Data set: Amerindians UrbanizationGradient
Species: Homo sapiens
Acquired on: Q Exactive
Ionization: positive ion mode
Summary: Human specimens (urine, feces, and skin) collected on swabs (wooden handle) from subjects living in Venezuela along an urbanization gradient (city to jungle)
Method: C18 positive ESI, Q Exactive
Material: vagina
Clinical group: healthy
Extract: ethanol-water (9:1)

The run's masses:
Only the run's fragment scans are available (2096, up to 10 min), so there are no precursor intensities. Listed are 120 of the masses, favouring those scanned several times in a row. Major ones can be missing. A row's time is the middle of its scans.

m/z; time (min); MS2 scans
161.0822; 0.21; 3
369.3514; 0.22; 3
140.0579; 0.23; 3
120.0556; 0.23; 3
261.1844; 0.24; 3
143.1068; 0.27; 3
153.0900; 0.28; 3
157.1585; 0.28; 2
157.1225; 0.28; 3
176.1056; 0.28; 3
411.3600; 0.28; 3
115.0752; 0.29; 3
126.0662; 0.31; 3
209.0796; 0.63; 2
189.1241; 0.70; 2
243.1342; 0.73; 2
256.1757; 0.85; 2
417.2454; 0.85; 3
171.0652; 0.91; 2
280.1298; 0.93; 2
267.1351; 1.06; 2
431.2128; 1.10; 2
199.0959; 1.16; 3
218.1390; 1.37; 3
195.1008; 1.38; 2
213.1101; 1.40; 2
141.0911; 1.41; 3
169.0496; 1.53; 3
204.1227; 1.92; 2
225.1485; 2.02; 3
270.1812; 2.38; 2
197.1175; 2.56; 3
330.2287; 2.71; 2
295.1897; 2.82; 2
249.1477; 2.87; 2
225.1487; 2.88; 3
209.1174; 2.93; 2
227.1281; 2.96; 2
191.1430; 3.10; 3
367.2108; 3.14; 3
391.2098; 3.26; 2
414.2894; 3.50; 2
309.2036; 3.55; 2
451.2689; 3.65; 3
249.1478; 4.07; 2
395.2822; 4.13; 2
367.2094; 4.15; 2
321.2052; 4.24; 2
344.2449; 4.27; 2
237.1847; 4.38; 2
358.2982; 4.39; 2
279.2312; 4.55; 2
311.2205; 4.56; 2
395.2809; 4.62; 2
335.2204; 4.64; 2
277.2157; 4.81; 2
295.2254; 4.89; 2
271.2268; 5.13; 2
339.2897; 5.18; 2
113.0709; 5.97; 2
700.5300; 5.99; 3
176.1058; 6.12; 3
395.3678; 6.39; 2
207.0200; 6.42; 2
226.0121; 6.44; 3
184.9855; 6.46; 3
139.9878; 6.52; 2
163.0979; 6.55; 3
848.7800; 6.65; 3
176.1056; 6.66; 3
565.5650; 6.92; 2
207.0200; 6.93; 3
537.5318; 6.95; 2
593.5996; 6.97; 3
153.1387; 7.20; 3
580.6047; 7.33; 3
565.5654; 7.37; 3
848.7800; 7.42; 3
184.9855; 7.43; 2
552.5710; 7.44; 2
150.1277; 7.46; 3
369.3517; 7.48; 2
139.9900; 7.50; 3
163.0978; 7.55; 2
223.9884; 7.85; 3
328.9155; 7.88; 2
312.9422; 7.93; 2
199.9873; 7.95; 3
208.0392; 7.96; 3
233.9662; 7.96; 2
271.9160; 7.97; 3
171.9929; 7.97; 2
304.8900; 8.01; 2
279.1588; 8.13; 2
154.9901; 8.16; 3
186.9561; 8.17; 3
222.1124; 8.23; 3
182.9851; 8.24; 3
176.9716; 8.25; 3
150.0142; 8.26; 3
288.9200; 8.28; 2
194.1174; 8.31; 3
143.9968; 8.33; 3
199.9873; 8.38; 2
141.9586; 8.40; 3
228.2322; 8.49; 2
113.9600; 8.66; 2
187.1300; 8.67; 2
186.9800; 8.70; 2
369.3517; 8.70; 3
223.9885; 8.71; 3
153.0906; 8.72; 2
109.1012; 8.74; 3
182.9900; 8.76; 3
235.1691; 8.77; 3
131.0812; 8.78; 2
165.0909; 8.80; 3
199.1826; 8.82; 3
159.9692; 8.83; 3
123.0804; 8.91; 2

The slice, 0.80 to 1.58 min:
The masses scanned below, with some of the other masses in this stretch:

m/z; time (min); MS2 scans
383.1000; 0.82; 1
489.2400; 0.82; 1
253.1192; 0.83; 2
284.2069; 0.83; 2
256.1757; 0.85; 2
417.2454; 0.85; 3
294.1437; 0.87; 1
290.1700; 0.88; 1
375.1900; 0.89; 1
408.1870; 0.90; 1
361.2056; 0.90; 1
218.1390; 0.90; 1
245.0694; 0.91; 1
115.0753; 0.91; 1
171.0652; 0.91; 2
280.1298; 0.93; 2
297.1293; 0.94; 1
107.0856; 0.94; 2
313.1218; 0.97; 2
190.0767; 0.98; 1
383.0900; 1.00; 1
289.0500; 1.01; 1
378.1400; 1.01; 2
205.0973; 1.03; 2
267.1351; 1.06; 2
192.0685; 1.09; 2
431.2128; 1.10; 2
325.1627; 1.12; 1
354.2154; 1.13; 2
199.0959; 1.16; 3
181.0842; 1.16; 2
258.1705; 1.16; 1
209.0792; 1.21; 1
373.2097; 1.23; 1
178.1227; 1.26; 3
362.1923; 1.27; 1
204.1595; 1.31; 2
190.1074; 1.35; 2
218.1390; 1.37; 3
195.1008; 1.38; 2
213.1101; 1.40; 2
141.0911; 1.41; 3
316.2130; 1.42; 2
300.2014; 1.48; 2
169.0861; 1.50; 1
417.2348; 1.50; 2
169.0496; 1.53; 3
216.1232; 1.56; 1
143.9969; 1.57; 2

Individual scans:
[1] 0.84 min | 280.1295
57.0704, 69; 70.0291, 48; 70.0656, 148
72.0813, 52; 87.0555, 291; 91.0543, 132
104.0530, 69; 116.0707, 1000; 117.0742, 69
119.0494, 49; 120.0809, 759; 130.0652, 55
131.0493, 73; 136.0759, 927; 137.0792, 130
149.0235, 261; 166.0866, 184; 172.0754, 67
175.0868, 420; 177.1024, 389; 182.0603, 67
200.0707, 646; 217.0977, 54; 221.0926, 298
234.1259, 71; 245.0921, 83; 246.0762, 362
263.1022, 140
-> [M+H]+ of C13H17N3O4; a weak lead is asparaginyl-phenylalanine, NC(=O)CC(N)C(=O)NC(Cc1ccccc1)C(=O)O or something close to it. Class: Carboxylic acids and derivatives.
Peak formulas, by exact mass: 57.0704 C4H9+; 70.0291 C3H4NO+; 70.0656 C4H8N+; 72.0813 C4H10N+; 87.0555 C3H7N2O+ loss of C10H11NO3; 91.0543 C7H7+ loss of C6H11N3O4; 116.0707 C5H10NO2+ loss of C8H8N2O2; 119.0494 C8H7O+ loss of C5H11N3O3; 120.0809 C8H10N+ loss of C5H8N2O4; 130.0652 C9H8N+ loss of C4H10N2O4; 131.0493 C9H7O+ loss of C4H11N3O3; 136.0759 C8H10NO+ loss of C5H8N2O3; 149.0235 C8H5O3+ loss of C5H13N3O; 166.0866 C9H12NO2+ loss of C4H6N2O2; 172.0754 C11H10NO+ loss of C2H8N2O3; 175.0868 C10H11N2O+ loss of C3H7NO3; 177.1024 C10H13N2O+ loss of C3H5NO3; 182.0603 C12H8NO+; 200.0707 C12H10NO2+; 217.0977 C12H13N2O2+ loss of CH5NO2; 221.0926 C11H13N2O3+ loss of C2H5NO; 245.0921 C13H13N2O3+ loss of H2O + NH3; 263.1022 C13H15N2O4+ loss of NH3

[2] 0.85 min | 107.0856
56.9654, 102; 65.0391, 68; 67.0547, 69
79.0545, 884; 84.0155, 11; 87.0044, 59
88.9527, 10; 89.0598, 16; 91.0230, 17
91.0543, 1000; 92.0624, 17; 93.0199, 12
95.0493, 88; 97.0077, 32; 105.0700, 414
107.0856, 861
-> Composition C8H11+; not identified further. Possibly formed in the source.
Peak formulas, by exact mass: 65.0391 C5H5+ loss of C3H6; 67.0547 C5H7+ loss of C3H4; 79.0545 C6H7+ loss of C2H4; 91.0543 C7H7+ loss of CH4; 107.0856 precursor

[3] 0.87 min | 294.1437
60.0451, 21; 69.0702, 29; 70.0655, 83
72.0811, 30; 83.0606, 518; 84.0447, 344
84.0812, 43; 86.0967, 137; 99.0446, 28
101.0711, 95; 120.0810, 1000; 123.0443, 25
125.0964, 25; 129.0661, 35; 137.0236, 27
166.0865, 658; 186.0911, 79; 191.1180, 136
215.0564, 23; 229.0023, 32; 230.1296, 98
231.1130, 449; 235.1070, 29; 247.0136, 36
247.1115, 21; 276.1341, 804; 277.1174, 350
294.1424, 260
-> [M+H]+ of C14H19N3O4; a weak lead is Gln-Phe, NC(=O)CCC(N)C(=O)NC(Cc1ccccc1)C(=O)O or something close to it.
Peak formulas, by exact mass: 70.0655 C4H8N+; 83.0606 C4H7N2+; 84.0447 C4H6NO+; 84.0812 C5H10N+; 86.0967 C5H12N+; 101.0711 C4H9N2O+ loss of C10H11NO3; 120.0810 C8H10N+ loss of C6H10N2O4; 166.0865 C9H12NO2+ loss of C5H8N2O2; 186.0911 C12H12NO+ loss of C2H8N2O3; 191.1180 C11H15N2O+ loss of C3H5NO3; 230.1296 C13H16N3O+ loss of CH2O2 + H2O; 231.1130 C13H15N2O2+ loss of CH5NO2; 276.1341 C14H18N3O3+ loss of H2O; 277.1174 C14H17N2O4+ loss of NH3; 294.1424 precursor

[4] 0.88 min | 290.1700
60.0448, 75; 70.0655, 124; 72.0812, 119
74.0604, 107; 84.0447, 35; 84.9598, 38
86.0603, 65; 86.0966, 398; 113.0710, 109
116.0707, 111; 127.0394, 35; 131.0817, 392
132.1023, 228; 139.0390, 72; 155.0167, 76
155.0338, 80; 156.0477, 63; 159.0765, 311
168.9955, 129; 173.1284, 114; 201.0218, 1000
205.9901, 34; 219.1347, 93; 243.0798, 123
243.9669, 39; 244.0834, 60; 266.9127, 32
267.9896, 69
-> C12H24N3O5+; most likely C12H23N3O5 as [M+H]+. No structure assigned.
Peak formulas, by exact mass: 60.0448 C2H6NO+; 70.0655 C4H8N+; 72.0812 C4H10N+; 74.0604 C3H8NO+; 86.0603 C4H8NO+; 86.0966 C5H12N+; 113.0710 C5H9N2O+ loss of C7H15NO4; 116.0707 C5H10NO2+ loss of C7H14N2O3; 131.0817 C5H11N2O2+ loss of C7H13NO3; 132.1023 C6H14NO2+ loss of C6H10N2O3; 139.0390 C7H7O3+; 155.0338 C7H7O4+; 159.0765 C6H11N2O3+ loss of C6H13NO2; 173.1284 C8H17N2O2+ loss of C4H7NO3; 219.1347 C9H19N2O4+ loss of C3H5NO

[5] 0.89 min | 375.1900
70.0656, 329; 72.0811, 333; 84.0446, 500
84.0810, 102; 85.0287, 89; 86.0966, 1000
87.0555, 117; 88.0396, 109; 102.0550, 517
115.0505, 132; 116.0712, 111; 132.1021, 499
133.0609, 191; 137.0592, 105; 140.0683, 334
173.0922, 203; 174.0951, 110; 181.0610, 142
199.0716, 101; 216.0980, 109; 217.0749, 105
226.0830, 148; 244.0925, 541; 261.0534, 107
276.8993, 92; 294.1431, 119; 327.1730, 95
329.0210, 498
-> C15H27N4O7+; most likely C15H26N4O7 as [M+H]+. No structure assigned.
Peak formulas, by exact mass: 70.0656 C4H8N+; 72.0811 C4H10N+; 84.0446 C4H6NO+; 84.0810 C5H10N+; 85.0287 C4H5O2+; 86.0966 C5H12N+; 87.0555 C3H7N2O+; 88.0396 C3H6NO2+; 102.0550 C4H8NO2+; 115.0505 C4H7N2O2+; 116.0712 C5H10NO2+; 132.1021 C6H14NO2+; 133.0609 C4H9N2O3+; 137.0592 C8H9O2+; 173.0922 C7H13N2O3+; 181.0610 C8H9N2O3+ loss of C7H18N2O4; 199.0716 C8H11N2O4+ loss of C7H16N2O3; 216.0980 C8H14N3O4+ loss of C7H13NO3; 217.0749 C12H11NO3+•; 226.0830 C9H12N3O4+ loss of C6H15NO3; 244.0925 C9H14N3O5+ loss of C6H13NO2

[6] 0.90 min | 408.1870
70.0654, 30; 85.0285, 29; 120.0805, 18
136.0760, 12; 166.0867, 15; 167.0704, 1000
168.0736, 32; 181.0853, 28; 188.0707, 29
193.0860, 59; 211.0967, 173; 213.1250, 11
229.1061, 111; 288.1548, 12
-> [M+NH4]+ of C17H26O10; a weak lead is COc1cc(CC(O)CO)cc(OC)c1OC1OC(CO)C(O)C(O)C1O or something close to it.
Peak formulas, by exact mass: 167.0704 C9H11O3+; 193.0860 C11H13O3+; 211.0967 C11H15O4+ loss of C6H15NO6; 229.1061 C11H17O5+ loss of C6H13NO5

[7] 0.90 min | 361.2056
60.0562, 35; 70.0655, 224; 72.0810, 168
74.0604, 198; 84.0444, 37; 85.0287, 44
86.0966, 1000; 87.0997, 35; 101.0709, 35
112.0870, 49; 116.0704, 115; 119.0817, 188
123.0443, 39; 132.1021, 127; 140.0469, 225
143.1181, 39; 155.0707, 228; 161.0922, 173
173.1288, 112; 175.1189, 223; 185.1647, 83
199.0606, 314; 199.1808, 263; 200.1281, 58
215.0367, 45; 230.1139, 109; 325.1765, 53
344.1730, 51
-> C15H29N4O6+; most likely C15H28N4O6 as [M+H]+. No structure assigned. A better scan would help confirm this.
Ranked candidates for C15H28N4O6 [M+H]+: Thr-Gln-Leu, CC(C)CC(NC(=O)C(CCC(N)=O)NC(=O)C(N)C(C)O)C(=O)O: 0.12; Thr-Gln-Ile, CCC(C)C(NC(=O)C(CCC(N)=O)NC(=O)C(N)C(C)O)C(=O)O: 0.07; something else: 0.81
Peak formulas, by exact mass: 70.0655 C4H8N+; 72.0810 C4H10N+; 74.0604 C3H8NO+; 85.0287 C4H5O2+; 86.0966 C5H12N+; 112.0870 C5H10N3+; 116.0704 C5H10NO2+; 119.0817 C4H11N2O2+; 132.1021 C6H14NO2+; 140.0469 C7H8O3+•; 155.0707 C8H11O3+; 161.0922 C6H13N2O3+; 173.1288 C8H17N2O2+ loss of C7H12N2O4; 175.1189 C6H15N4O2+ loss of C9H14O4; 185.1647 C10H21N2O+ loss of C5H8N2O5; 199.0606 C9H11O5+ loss of C6H18N4O; 199.1808 C11H23N2O+ loss of C4H6N2O5; 200.1281 C10H18NO3+ loss of C5H11N3O3; 230.1139 C9H16N3O4+ loss of C6H13NO2

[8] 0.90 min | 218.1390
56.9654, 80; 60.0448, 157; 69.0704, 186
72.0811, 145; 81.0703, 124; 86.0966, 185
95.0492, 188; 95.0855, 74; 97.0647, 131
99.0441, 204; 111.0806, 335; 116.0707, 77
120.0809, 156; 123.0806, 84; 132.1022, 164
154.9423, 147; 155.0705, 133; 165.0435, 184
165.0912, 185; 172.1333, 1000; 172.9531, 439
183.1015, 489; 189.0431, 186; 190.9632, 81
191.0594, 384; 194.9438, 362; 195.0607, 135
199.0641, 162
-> Composition C10H20NO4+; not identified further.
Peak formulas, by exact mass: 69.0704 C5H9+ loss of C5H11NO4; 81.0703 C6H9+ loss of C4H11NO4; 95.0492 C6H7O+; 95.0855 C7H11+ loss of C3H9NO4; 97.0647 C6H9O+ loss of C4H11NO3; 99.0441 C5H7O2+ loss of C5H13NO2; 111.0806 C7H11O+ loss of C3H9NO3; 155.0705 C8H11O3+; 165.0912 C10H13O2+ loss of 2 H2O + NH3; 172.1333 C9H18NO2+ loss of CH2O2; 183.1015 C10H15O3+ loss of H2O + NH3

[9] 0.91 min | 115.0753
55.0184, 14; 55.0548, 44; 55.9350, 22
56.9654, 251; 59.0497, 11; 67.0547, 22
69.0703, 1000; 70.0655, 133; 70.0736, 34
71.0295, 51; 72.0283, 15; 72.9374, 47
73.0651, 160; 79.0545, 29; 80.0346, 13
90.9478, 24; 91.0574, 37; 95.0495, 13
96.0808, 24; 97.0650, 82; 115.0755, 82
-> Losses from the precursor: C2H2O to 73.0651, CH2O2 to 69.0703. Small ions: 73.0651 C4H9O+, 70.0655 C4H8N+, 69.0703 C5H9+. No formula scored well. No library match.

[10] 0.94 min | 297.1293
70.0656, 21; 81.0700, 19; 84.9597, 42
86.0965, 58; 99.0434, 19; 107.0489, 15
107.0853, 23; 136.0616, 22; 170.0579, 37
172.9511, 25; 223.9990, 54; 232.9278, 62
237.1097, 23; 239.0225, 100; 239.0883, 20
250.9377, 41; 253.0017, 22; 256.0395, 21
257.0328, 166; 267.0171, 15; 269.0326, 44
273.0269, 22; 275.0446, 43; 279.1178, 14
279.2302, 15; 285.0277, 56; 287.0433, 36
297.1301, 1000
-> Likely inorganic or metal-containing ion. A better scan would help confirm this.

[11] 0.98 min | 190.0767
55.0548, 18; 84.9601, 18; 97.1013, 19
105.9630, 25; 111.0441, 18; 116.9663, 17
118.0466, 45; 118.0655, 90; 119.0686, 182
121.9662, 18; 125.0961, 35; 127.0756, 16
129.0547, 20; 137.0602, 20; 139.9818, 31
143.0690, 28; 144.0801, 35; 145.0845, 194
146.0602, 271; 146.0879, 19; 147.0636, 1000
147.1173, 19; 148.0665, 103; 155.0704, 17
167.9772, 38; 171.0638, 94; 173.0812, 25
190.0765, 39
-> Likely siloxane background ion.

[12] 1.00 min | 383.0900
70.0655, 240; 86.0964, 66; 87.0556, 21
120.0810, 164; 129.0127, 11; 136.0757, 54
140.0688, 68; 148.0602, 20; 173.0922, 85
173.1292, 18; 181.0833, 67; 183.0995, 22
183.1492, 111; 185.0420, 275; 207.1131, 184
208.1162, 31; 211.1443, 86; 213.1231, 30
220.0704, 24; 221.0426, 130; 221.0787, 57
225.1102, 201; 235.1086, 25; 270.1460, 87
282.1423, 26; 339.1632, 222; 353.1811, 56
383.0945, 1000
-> Small ions: 120.0810 C8H10N+, 87.0556 C3H7N2O+, 86.0964 C5H12N+, 70.0655 C4H8N+. Possible markers: 120.0810 (phenylalanine immonium), 86.0964 (leucine or isoleucine immonium), 70.0655 (proline immonium). No formula scored well. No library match.

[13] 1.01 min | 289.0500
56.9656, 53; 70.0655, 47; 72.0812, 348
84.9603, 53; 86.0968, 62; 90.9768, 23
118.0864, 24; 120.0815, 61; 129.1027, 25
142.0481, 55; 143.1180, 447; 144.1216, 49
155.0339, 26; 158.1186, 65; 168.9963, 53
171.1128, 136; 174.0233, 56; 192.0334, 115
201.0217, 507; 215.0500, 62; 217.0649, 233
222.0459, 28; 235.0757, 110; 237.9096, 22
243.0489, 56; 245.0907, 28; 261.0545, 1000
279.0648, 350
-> Best ion formula, uncertain: C10H13N2O6S+. A better scan would help confirm this.
Peak formulas, by exact mass: 70.0655 C4H8N+; 72.0812 C4H10N+; 120.0815 C8H10N+ loss of C2H3NO6S; 168.9963 C7H5O3S+ loss of C3H8N2O3; 192.0334 C6H10NO4S+ loss of C4H3NO2; 201.0217 C8H9O4S+ loss of C2H4N2O2; 215.0500 C8H11N2O3S+ loss of C2H2O3; 217.0649 C8H13N2O3S+ loss of C2O3; 261.0545 C9H13N2O5S+ loss of CO

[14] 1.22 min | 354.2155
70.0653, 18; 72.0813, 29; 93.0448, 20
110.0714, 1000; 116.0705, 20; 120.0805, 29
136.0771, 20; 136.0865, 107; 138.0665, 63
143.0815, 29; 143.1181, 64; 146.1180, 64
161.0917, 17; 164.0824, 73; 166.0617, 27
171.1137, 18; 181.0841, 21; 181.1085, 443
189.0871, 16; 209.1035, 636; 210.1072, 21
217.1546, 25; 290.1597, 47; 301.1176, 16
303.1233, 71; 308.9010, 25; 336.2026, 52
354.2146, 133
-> C16H28N5O4+; most likely C16H27N5O4 as [M+H]+. No structure assigned. Class: Polypeptides.
Peak formulas, by exact mass: 110.0714 C5H8N3+; 136.0865 C7H10N3+; 138.0665 C6H8N3O+; 143.1181 C7H15N2O+; 146.1180 C7H16NO2+; 164.0824 C8H10N3O+ loss of C8H18N2O3; 181.1085 C8H13N4O+ loss of C8H15NO3; 209.1035 C9H13N4O2+ loss of C7H15NO2; 290.1597 C14H20N5O2+; 336.2026 C16H26N5O3+ loss of H2O; 354.2146 precursor

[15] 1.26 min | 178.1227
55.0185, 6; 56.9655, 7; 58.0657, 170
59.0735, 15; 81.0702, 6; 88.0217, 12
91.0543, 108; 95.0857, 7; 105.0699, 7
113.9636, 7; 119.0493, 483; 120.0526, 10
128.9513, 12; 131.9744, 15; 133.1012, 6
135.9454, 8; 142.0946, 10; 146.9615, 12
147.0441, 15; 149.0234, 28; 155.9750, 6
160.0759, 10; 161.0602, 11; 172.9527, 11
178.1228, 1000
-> Composition C11H16NO+; not identified further.
Ranked candidates for C11H16NO [M]+: (3-formylphenyl)methyl-trimethylazanium, C[N+](C)(C)Cc1cccc(C=O)c1: 0.30; (2-formylphenyl)methyl-trimethylazanium, C[N+](C)(C)Cc1ccccc1C=O: 0.27; trimethyl(phenacyl)azanium, C[N+](C)(C)CC(=O)c1ccccc1: 0.16; (4-formylphenyl)methyl-trimethylazanium, C[N+](C)(C)Cc1ccc(C=O)cc1: 0.04; something else: 0.23
Peak formulas, by exact mass: 58.0657 C3H8N+ loss of C8H8O; 91.0543 C7H7+ loss of C4H9NO; 119.0493 C8H7O+ loss of C3H9N; 178.1228 precursor

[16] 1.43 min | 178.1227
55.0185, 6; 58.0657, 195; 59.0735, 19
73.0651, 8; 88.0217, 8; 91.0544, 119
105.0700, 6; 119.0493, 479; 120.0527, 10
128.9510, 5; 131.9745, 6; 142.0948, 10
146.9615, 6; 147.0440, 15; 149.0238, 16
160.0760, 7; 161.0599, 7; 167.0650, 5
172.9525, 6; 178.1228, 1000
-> Composition C11H16NO+; not identified further. Class: Benzene and substituted derivatives.
Ranked candidates for C11H16NO [M]+: (3-formylphenyl)methyl-trimethylazanium, C[N+](C)(C)Cc1cccc(C=O)c1: 0.31; (2-formylphenyl)methyl-trimethylazanium, C[N+](C)(C)Cc1ccccc1C=O: 0.27; trimethyl(phenacyl)azanium, C[N+](C)(C)CC(=O)c1ccccc1: 0.16; (4-formylphenyl)methyl-trimethylazanium, C[N+](C)(C)Cc1ccc(C=O)cc1: 0.04; something else: 0.22
Peak formulas, by exact mass: 58.0657 C3H8N+ loss of C8H8O; 91.0544 C7H7+ loss of C4H9NO; 119.0493 C8H7O+ loss of C3H9N; 178.1228 precursor

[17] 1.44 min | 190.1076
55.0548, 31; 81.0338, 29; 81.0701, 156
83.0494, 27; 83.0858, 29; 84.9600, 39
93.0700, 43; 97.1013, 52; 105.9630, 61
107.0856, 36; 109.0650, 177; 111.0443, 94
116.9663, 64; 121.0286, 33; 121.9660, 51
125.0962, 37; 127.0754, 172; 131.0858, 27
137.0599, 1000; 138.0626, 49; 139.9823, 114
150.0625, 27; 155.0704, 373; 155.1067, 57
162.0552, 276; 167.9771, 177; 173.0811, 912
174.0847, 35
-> C8H16NO4+; most likely C8H12O4 as [M+NH4]+. No structure assigned.
Peak formulas, by exact mass: 81.0701 C6H9+ loss of C2H7NO4; 93.0700 C7H9+; 97.1013 C7H13+ loss of CH3NO4; 109.0650 C7H9O+; 111.0443 C6H7O2+; 127.0754 C7H11O2+ loss of CH5NO2; 137.0599 C8H9O2+ loss of 2 H2O + NH3; 155.0704 C8H11O3+ loss of H2O + NH3; 173.0811 C8H13O4+ loss of NH3

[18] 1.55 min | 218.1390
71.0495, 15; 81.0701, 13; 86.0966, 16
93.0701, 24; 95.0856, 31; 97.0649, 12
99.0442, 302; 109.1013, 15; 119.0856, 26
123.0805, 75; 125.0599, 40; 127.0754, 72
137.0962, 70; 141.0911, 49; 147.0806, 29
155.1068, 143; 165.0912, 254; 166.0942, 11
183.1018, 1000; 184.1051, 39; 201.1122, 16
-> C10H20NO4+; most likely C10H16O4 as [M+NH4]+. No structure assigned.
Ranked candidates for C10H16O4 [M+NH4]+: 6,9-dioxo-decanoic acid, CC(=O)CCC(=O)CCCCC(=O)O: 0.18; something else: 0.82
Peak formulas, by exact mass: 99.0442 C5H7O2+ loss of C5H13NO2; 125.0599 C7H9O2+; 127.0754 C7H11O2+ loss of C3H9NO2; 137.0962 C9H13O+; 141.0911 C8H13O2+ loss of C2H7NO2; 155.1068 C9H15O2+ loss of CH5NO2; 165.0912 C10H13O2+ loss of 2 H2O + NH3; 183.1018 C10H15O3+ loss of H2O + NH3

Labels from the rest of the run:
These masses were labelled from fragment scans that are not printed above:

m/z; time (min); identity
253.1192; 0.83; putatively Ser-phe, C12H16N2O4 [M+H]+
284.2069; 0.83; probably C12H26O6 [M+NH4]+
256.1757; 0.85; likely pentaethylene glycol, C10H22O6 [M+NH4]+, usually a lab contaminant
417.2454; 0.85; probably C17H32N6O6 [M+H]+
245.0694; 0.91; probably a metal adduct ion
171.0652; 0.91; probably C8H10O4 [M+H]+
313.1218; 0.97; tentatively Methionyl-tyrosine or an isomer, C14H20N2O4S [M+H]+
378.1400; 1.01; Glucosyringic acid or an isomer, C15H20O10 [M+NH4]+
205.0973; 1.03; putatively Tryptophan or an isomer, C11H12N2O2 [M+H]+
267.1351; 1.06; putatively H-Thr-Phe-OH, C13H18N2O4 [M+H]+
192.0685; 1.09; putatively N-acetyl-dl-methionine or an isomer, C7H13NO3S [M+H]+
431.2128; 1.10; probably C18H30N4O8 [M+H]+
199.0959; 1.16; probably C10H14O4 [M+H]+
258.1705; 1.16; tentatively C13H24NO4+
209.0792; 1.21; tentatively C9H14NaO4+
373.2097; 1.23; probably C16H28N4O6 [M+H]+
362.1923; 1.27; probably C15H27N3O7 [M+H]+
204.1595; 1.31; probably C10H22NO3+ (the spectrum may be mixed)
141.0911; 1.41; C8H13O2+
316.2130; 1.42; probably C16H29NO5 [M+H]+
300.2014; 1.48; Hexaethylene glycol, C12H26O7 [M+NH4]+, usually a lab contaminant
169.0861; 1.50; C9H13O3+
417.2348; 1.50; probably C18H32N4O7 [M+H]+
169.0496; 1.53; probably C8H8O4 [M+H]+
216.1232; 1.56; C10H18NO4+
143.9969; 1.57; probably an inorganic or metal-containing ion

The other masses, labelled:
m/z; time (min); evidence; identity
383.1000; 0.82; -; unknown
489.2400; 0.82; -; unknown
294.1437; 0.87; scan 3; tentatively Gln-Phe or an isomer, C14H19N3O4 [M+H]+
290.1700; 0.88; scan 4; probably C12H23N3O5 [M+H]+
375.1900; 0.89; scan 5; probably C15H26N4O7 [M+H]+
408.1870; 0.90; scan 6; tentatively COc1cc(CC(O)CO)cc(OC)c1OC1OC(CO)C(O)C(O)C1O or an isomer, C17H26O10 [M+NH4]+
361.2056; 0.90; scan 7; probably C15H28N4O6 [M+H]+
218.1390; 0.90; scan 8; C10H20NO4+
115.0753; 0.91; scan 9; unknown
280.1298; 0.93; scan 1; tentatively asparaginyl-phenylalanine or an isomer, C13H17N3O4 [M+H]+
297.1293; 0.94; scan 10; probably an inorganic or metal-containing ion
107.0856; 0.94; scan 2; C8H11+
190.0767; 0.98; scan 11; probably a siloxane background ion
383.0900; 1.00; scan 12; unknown
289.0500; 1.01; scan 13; tentatively C10H13N2O6S+
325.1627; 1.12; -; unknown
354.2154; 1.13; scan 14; probably C16H27N5O4 [M+H]+
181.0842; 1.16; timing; probably [M+H-H2O]+ of the molecule that gives 199.0959 (C10H14O4)
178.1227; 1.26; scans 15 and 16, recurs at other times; C11H16NO+ (perhaps background, or a peak's tail)
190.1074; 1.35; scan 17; probably C8H12O4 [M+NH4]+
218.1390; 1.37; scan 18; probably C10H16O4 [M+NH4]+
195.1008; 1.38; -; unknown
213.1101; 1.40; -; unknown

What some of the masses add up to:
- At 1.16 min, 2 masses probably come from one molecule, C10H14O4: 199.0959 [M+H]+ and 181.0842 [M+H-H2O]+.